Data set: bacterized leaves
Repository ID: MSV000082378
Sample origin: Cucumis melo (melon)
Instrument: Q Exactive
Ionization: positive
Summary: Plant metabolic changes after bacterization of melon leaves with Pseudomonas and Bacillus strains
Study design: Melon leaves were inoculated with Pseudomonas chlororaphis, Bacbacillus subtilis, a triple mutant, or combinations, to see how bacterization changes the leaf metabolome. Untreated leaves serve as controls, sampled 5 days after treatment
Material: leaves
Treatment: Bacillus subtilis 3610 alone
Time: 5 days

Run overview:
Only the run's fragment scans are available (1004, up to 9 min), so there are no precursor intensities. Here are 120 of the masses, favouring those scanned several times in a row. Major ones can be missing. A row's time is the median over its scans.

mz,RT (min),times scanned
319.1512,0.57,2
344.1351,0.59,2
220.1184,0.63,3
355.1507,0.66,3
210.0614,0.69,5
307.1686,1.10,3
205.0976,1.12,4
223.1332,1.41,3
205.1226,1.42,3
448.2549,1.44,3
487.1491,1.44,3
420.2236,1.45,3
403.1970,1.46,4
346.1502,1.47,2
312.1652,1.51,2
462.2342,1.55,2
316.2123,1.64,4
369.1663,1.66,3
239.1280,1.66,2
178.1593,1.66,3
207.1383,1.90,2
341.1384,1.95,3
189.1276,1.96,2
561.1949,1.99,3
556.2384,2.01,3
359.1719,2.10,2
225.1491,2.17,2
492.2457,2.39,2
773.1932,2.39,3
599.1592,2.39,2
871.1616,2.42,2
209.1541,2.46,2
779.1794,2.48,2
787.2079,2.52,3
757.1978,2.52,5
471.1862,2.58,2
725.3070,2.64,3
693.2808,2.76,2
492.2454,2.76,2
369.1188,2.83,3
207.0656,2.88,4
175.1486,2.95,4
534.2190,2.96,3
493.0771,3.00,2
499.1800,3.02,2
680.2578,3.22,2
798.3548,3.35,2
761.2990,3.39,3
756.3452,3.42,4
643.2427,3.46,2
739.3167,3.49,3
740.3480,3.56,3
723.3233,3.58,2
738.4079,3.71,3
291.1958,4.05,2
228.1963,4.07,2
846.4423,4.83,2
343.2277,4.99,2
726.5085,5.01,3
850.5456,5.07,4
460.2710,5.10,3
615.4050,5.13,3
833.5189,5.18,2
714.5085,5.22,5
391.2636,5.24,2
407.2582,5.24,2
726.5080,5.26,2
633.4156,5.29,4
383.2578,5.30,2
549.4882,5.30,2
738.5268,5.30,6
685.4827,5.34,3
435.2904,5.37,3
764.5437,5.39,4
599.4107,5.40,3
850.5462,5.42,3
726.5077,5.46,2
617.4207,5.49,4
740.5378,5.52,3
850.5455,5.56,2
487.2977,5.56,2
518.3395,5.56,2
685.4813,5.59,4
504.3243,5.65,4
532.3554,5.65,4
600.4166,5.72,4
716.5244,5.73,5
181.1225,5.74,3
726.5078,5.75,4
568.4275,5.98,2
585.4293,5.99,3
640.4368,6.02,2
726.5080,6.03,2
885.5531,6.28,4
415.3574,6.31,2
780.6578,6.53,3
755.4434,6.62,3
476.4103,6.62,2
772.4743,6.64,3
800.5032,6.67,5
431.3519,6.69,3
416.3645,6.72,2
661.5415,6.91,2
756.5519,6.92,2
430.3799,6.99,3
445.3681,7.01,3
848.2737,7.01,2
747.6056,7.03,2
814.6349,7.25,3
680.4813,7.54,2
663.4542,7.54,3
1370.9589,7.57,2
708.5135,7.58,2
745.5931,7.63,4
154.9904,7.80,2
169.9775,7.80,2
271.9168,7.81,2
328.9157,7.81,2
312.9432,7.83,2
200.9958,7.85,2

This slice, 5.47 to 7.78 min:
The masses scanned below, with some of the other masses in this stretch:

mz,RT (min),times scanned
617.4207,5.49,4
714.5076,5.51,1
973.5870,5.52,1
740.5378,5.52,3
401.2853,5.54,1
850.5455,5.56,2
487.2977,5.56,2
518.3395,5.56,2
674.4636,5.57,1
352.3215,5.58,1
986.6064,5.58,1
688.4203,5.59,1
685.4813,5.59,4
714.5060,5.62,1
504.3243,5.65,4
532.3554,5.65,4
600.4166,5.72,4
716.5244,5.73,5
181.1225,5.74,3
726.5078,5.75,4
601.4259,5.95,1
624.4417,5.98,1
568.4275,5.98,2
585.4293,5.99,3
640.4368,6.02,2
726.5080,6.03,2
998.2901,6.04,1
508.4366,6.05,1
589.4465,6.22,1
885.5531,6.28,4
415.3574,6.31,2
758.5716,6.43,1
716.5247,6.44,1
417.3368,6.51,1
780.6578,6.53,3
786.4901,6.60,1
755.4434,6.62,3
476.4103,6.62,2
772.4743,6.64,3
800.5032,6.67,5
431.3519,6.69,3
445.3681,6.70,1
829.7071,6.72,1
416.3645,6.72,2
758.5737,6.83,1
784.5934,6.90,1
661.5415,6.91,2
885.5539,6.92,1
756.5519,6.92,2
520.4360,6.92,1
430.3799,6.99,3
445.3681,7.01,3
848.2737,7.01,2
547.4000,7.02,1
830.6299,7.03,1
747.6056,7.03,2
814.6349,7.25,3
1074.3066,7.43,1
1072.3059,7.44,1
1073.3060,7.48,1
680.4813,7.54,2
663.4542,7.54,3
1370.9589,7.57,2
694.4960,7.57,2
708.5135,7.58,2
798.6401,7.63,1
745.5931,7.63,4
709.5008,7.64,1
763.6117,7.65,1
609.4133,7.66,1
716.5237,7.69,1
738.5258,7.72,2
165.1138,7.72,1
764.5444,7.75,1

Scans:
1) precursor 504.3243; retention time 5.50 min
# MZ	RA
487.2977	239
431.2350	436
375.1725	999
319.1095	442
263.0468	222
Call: Tentatively CC(C)(C)c1cc2c(c(C(C)(C)C)c1)OP(=O)(O)Oc1c(cc(C(C)(C)C)cc1C(C)(C)C)C2 (C29H43O4P, [M+NH4]+). Confidence 0.63.
Possible structures for C29H43O4P [M+NH4]+ (probability):
  CC(C)(C)c1cc2c(c(C(C)(C)C)c1)OP(=O)(O)Oc1c(cc(C(C)(C)C)cc1C(C)(C)C)C2 (0.63)
  none of these (0.37)

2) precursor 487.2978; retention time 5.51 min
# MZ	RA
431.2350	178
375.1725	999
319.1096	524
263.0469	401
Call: Fragments: 375.1725 C21H28O4P+, 319.1096 C17H20O4P+. Tentatively CC(C)(C)c1cc2c(c(C(C)(C)C)c1)OP(=O)(O)Oc1c(cc(C(C)(C)C)cc1C(C)(C)C)C2 (C29H43O4P, [M+H]+). Confidence 0.54. Class: Organic phosphoric acids and derivatives.
Possible structures for C29H43O4P [M+H]+ (probability):
  CC(C)(C)c1cc2c(c(C(C)(C)C)c1)OP(=O)(O)Oc1c(cc(C(C)(C)C)cc1C(C)(C)C)C2 (0.54)
  CC(C)(C)c1ccc2c(C(C)(C)C)c1Cc1c(C(C)(C)C)ccc(c1C(C)(C)C)OP(=O)(O)O2 (0.04)
  COP1(=O)Oc2c(cc(C(C)(C)C)cc2C(C)(C)C)-c2cc(C(C)(C)C)cc(C(C)(C)C)c2O1 (0.04)
  CC(C)(C)c1cc2c(c(C(C)(C)C)c1)Cc1c(cc(C(C)(C)C)cc1C(C)(C)C)OP(=O)(O)O2 (0.04)
  none of these (0.34)

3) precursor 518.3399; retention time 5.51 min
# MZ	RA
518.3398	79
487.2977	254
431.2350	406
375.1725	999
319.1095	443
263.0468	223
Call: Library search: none. Ranked ion formulas (unconfirmed): C30H49NO4P+ 0.39. Neutral losses: CH5N to 487.2977.

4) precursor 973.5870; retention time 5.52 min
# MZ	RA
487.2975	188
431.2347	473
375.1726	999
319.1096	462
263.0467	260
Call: Elutes with scan 2, and the two masses fit one molecule, C29H43O4P, as [M+H]+ there and [2M+H]+ here. That would make the ion C58H87O8P2+.

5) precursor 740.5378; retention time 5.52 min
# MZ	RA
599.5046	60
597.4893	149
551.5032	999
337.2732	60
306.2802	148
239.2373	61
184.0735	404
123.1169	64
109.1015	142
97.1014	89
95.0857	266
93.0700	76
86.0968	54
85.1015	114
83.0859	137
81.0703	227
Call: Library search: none. Ranked ion formulas (unconfirmed): C47H70N3O4+ 0.12. Low-mass fragments fit 109.1015 C8H13+, 95.0857 C7H11+, 85.1015 C6H13+, 83.0859 C6H11+, 81.0703 C6H9+.

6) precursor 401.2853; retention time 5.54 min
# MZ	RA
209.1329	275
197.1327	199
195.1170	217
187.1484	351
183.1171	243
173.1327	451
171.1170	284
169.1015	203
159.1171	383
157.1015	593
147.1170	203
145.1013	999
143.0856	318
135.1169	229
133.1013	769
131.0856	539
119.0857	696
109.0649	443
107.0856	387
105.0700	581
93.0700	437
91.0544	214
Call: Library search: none. Ranked ion formulas (unconfirmed): C29H37O+ 0.71. Under C29H37O+: assigned ions: 157.1015 C12H13+, 145.1013 C11H13+, 133.1013 C10H13+, 119.0857 C9H11+.

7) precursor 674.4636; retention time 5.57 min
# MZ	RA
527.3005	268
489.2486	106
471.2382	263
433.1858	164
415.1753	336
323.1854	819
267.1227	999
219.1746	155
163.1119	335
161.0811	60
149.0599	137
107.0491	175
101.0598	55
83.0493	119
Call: Assigned product ions: 433.1858 C23H29O8+, 323.1854 C18H27O5+, 267.1227 C14H19O5+, 219.1746 C15H23O+, 163.1119 C11H15O+, 107.0491 C7H7O+. Likely CC(C)(C)c1cc(CCC(=O)OCC(CO)(CO)COC(=O)CCc2cc(C(C)(C)C)c(O)c(C(C)(C)C)c2)cc(C(C)(C)C)c1O (C39H60O8, [M+NH4]+). Confidence 0.77. Class: Benzene and substituted derivatives.
Possible structures for C39H60O8 [M+NH4]+ (probability):
  CC(C)(C)c1cc(CCC(=O)OCC(CO)(CO)COC(=O)CCc2cc(C(C)(C)C)c(O)c(C(C)(C)C)c2)cc(C(C)(C)C)c1O (0.77)
  none of these (0.23)

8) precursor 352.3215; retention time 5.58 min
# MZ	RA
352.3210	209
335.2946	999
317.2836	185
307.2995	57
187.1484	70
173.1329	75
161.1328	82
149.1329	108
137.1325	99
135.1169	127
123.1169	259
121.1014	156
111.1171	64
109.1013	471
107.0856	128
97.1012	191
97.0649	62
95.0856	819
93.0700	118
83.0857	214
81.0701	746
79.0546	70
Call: Tentatively the lipid FA 22:3 (C22H38O2, [M+NH4]+). Confidence 0.55.

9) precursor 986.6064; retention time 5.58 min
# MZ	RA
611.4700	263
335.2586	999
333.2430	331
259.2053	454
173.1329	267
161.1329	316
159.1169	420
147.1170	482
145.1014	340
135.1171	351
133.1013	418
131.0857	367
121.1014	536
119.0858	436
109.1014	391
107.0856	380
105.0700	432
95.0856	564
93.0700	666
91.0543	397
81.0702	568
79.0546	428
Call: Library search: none. No confident formula. Low-mass fragments fit 147.1170 C11H15+, 121.1014 C9H13+, 95.0856 C7H11+, 93.0700 C7H9+, 81.0702 C6H9+.

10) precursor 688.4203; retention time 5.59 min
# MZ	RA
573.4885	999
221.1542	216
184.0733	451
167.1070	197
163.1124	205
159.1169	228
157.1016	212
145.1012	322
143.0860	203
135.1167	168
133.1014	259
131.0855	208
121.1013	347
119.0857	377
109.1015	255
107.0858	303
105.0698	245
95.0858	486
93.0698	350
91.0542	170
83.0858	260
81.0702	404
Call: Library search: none. No confident formula. Low-mass fragments fit 121.1013 C9H13+, 119.0857 C9H11+, 95.0858 C7H11+, 93.0698 C7H9+, 81.0702 C6H9+.

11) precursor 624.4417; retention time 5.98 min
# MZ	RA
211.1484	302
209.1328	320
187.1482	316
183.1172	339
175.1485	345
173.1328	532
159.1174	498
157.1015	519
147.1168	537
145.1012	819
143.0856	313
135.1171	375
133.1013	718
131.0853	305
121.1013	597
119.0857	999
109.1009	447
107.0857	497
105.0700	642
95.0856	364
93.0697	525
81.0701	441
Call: Fragment formulas: 145.1012 C11H13+, 133.1013 C10H13+, 119.0857 C9H11+. Best ion formula, uncertain: C42H58NO3+. Confidence 0.53.

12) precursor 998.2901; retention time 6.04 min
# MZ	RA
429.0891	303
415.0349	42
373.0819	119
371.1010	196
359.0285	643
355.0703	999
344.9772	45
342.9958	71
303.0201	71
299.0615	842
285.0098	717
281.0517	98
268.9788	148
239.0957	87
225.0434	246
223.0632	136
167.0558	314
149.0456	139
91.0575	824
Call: Reads as siloxane background ion. Confidence 0.95.

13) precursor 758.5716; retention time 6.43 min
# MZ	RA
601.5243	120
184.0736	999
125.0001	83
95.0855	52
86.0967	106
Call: Fragment formulas: 184.0736 C5H15NO4P+, 125.0001 C2H6O4P+, 86.0967 C5H12N+. PC 34:2, C42H80NO8P, [M+H]+; phosphatidylcholine by its class-specific fragments. Only the total of carbons and double bonds is known.

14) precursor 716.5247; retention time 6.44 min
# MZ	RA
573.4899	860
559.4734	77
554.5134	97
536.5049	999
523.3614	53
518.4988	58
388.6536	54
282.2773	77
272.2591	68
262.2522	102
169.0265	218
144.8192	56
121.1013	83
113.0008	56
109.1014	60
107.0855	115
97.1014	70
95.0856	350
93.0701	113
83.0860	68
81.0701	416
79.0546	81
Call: Ion formula C39H75NO8P+; adduct and structure open. Confidence 0.92. Class: Glycerophospholipids.
Possible structures for C39H71O8P [M+NH4]+ (probability):
  CCC=CCC=CCC=CCCCCCCCC(=O)OC(COC(=O)CCCCCCCCCCCCCCC)COP(=O)(O)OCC (0.12)
  none of these (0.88)

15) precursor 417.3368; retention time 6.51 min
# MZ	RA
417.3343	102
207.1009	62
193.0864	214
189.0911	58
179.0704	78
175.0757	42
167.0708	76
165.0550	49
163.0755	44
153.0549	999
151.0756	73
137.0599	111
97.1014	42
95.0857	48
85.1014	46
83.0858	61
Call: Ion formula C27H45O3+; adduct and structure open. Confidence 1.00.

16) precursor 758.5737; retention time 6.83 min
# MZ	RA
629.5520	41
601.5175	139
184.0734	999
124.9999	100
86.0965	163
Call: PC 34:2, C42H80NO8P, [M+H]+; phosphatidylcholine by its class-specific fragments. Only the total of carbons and double bonds is known.

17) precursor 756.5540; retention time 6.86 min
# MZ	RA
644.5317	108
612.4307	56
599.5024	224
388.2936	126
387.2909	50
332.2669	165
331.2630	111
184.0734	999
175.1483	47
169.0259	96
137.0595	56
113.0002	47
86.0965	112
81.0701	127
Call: Lipid: PC 34:3 (C42H78NO8P, [M+H]+).

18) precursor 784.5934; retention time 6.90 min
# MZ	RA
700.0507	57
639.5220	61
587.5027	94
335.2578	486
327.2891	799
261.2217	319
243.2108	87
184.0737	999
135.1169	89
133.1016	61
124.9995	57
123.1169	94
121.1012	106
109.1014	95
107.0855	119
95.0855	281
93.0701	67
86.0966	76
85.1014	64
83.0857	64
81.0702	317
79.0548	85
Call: Peaks explained: 335.2578 C21H35O3+, 327.2891 C20H39O3+. Fragments are those of a monogalactosyldiacylglycerol. Mass fits MGDG 17:0_18:3, C44H78O10, as [M+NH4]+.

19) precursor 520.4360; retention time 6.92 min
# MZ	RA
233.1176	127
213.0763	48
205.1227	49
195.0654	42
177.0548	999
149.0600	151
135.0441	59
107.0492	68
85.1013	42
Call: Likely formula C32H54O4 ([M+NH4]+, ion C32H58NO4+). Confidence 0.93.

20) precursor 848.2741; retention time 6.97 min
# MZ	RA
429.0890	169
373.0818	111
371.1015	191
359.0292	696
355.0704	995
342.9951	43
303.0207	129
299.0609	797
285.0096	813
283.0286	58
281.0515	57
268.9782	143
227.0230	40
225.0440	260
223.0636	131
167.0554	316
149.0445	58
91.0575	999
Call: Reads as siloxane background ion. Confidence 0.95.

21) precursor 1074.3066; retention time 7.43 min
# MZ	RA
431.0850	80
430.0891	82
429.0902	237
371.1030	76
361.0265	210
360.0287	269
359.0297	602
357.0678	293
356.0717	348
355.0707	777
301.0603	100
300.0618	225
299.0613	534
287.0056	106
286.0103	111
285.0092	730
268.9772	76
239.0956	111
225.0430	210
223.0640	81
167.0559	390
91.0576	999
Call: Reads as siloxane background ion. Confidence 0.95.

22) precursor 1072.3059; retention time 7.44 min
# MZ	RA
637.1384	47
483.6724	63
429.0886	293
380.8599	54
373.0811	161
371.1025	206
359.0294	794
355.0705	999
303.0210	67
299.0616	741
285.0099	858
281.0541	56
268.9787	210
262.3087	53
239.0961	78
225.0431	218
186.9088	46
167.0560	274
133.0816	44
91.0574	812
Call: Reads as siloxane background ion. Confidence 0.95.

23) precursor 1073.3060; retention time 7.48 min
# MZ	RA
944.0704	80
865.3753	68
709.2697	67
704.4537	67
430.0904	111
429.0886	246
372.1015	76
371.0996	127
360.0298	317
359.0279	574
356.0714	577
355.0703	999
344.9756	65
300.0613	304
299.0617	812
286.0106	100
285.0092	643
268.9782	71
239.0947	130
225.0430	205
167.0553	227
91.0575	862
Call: Reads as siloxane background ion. Confidence 0.95.

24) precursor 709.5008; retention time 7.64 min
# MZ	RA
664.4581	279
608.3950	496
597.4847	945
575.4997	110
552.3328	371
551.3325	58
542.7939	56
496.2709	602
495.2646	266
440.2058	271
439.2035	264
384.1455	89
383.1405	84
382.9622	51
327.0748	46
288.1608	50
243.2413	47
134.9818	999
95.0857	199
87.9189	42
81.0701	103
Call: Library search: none. No confident formula. Low-mass fragments fit 95.0857 C7H11+, 81.0701 C6H9+.

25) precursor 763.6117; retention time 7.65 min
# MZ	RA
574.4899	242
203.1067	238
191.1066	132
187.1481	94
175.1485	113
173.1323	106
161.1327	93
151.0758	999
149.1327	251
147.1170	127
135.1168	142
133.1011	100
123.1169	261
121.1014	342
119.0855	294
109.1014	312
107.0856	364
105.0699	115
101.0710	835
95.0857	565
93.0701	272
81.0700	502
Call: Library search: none. No confident formula. Low-mass fragments fit 151.0758 C9H11O2+, 107.0856 C8H11+, 101.0710 C4H9N2O+, 95.0857 C7H11+, 81.0700 C6H9+.

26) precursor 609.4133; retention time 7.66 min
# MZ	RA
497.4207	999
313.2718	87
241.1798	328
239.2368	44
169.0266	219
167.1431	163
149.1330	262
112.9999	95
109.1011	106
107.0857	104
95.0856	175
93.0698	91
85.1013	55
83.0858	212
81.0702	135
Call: Peaks explained: 497.4207 C30H57O5+, 241.1798 C14H25O3+. Likely formula C31H61O9P ([M+H]+, ion C31H62O9P+). Confidence 0.93. Class: Glycerophospholipids.
Possible structures for C31H61O9P [M+H]+ (probability):
  CCCCCCCCCCCCCCCC(=O)OCC(COP(=O)(O)OC)OC(=O)CCCCCCCCCCO (in silico) (0.16)
  CCCCCCCCCCCCCCCC(=O)OC(COC(=O)CCCCCCCCCCO)COP(=O)(O)OC (in silico) (0.03)
  none of these (0.81)

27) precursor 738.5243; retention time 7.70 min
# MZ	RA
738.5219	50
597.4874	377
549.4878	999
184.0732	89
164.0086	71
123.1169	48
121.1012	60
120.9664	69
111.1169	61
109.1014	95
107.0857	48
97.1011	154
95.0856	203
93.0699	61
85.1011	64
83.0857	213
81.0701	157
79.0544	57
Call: Assigned product ions: 597.4874 C32H70O7P+, 549.4878 C35H65O4+, 97.1011 C7H13+, 95.0856 C7H11+, 83.0857 C6H11+, 81.0701 C6H9+. Likely formula C38H73O10P ([M+NH4]+, ion C38H77NO10P+). Confidence 0.92.

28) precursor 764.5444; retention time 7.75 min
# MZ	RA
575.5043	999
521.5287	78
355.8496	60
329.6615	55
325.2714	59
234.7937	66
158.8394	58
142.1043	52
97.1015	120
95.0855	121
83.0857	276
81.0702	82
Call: Fragments: 575.5043 C37H67O4+, 95.0855 C7H11+, 83.0857 C6H11+. Lipid: PG 34:2 (C40H75O10P, [M+NH4]+).

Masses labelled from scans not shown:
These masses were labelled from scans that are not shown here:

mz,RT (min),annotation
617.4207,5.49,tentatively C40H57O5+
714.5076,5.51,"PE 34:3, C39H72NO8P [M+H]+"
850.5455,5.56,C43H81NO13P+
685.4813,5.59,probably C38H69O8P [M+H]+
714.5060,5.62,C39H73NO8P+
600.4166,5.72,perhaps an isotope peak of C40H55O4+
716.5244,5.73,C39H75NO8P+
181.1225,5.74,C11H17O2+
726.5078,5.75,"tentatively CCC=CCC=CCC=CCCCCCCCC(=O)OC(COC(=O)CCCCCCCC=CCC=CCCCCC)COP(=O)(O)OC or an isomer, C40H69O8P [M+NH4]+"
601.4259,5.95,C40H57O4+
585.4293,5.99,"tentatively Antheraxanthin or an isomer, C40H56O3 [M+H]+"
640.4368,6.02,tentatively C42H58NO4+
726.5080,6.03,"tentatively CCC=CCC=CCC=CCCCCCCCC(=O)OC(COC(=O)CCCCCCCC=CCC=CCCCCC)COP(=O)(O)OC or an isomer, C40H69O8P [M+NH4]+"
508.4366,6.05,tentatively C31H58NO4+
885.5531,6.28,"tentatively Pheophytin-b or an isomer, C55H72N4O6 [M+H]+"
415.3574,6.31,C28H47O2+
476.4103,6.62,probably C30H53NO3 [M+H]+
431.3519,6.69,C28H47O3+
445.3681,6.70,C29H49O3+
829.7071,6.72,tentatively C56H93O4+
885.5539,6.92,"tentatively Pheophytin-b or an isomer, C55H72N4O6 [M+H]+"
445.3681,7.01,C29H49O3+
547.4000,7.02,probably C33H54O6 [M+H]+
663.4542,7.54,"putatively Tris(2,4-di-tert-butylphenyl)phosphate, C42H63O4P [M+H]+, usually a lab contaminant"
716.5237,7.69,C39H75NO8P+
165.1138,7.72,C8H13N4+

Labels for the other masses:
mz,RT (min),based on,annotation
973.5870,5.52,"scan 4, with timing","probably [2M+H]+ of the molecule that gives 487.2977 (C29H43O4P), usually a lab contaminant"
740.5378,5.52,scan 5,unknown
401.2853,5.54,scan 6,unknown
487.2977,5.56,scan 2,"tentatively CC(C)(C)c1cc2c(c(C(C)(C)C)c1)OP(=O)(O)Oc1c(cc(C(C)(C)C)cc1C(C)(C)C)C2, C29H43O4P [M+H]+, usually a lab contaminant"
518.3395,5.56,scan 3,unknown
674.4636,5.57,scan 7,"likely CC(C)(C)c1cc(CCC(=O)OCC(CO)(CO)COC(=O)CCc2cc(C(C)(C)C)c(O)c(C(C)(C)C)c2)cc(C(C)(C)C)c1O, C39H60O8 [M+NH4]+, usually a lab contaminant"
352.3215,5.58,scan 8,"tentatively FA 22:3, C22H38O2 [M+NH4]+"
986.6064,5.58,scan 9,unknown
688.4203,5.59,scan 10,unknown
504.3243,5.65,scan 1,"tentatively CC(C)(C)c1cc2c(c(C(C)(C)C)c1)OP(=O)(O)Oc1c(cc(C(C)(C)C)cc1C(C)(C)C)C2, C29H43O4P [M+NH4]+, usually a lab contaminant"
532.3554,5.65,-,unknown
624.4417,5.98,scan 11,tentatively C42H58NO3+
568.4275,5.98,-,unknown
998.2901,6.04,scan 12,probably a siloxane background ion
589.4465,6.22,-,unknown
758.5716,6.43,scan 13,"PC 34:2, C42H80NO8P [M+H]+"
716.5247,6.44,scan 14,C39H75NO8P+
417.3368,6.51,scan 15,C27H45O3+
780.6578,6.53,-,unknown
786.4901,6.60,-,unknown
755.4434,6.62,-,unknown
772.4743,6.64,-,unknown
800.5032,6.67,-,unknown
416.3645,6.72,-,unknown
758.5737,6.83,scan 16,"PC 34:2, C42H80NO8P [M+H]+"
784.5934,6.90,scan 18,"MGDG 17:0_18:3, C44H78O10 [M+NH4]+"
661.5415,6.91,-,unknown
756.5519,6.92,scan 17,"PC 34:3, C42H78NO8P [M+H]+"
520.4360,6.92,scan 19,probably C32H54O4 [M+NH4]+
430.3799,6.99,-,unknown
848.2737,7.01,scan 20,probably a siloxane background ion
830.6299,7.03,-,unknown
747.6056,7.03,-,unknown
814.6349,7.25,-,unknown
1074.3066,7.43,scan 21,probably a siloxane background ion
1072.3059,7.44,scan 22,probably a siloxane background ion
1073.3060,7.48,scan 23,probably a siloxane background ion
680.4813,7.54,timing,"probably [M+NH4]+ of the molecule that gives 663.4542 (putatively Tris(2,4-di-tert-butylphenyl)phosphate), usually a lab contaminant"
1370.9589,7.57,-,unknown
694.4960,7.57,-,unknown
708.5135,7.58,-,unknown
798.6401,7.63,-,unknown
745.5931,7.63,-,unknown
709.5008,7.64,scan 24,unknown
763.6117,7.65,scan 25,unknown
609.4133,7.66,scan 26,probably C31H61O9P [M+H]+
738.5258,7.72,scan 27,probably C38H73O10P [M+NH4]+
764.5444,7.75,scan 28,"PG 34:2 or its isomer BMP, C40H75O10P [M+NH4]+"

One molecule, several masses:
- At 5.56 min, 2 masses probably come from one molecule, tentatively CC(C)(C)c1cc2c(c(C(C)(C)C)c1)OP(=O)(O)Oc1c(cc(C(C)(C)C)cc1C(C)(C)C)C2 (C29H43O4P), usually a lab contaminant: 487.2977 [M+H]+ and 973.5870 [2M+H]+.
- At 7.54 min, 2 masses probably come from one molecule, putatively Tris(2,4-di-tert-butylphenyl)phosphate (C42H63O4P), usually a lab contaminant: 663.4542 [M+H]+ and 680.4813 [M+NH4]+.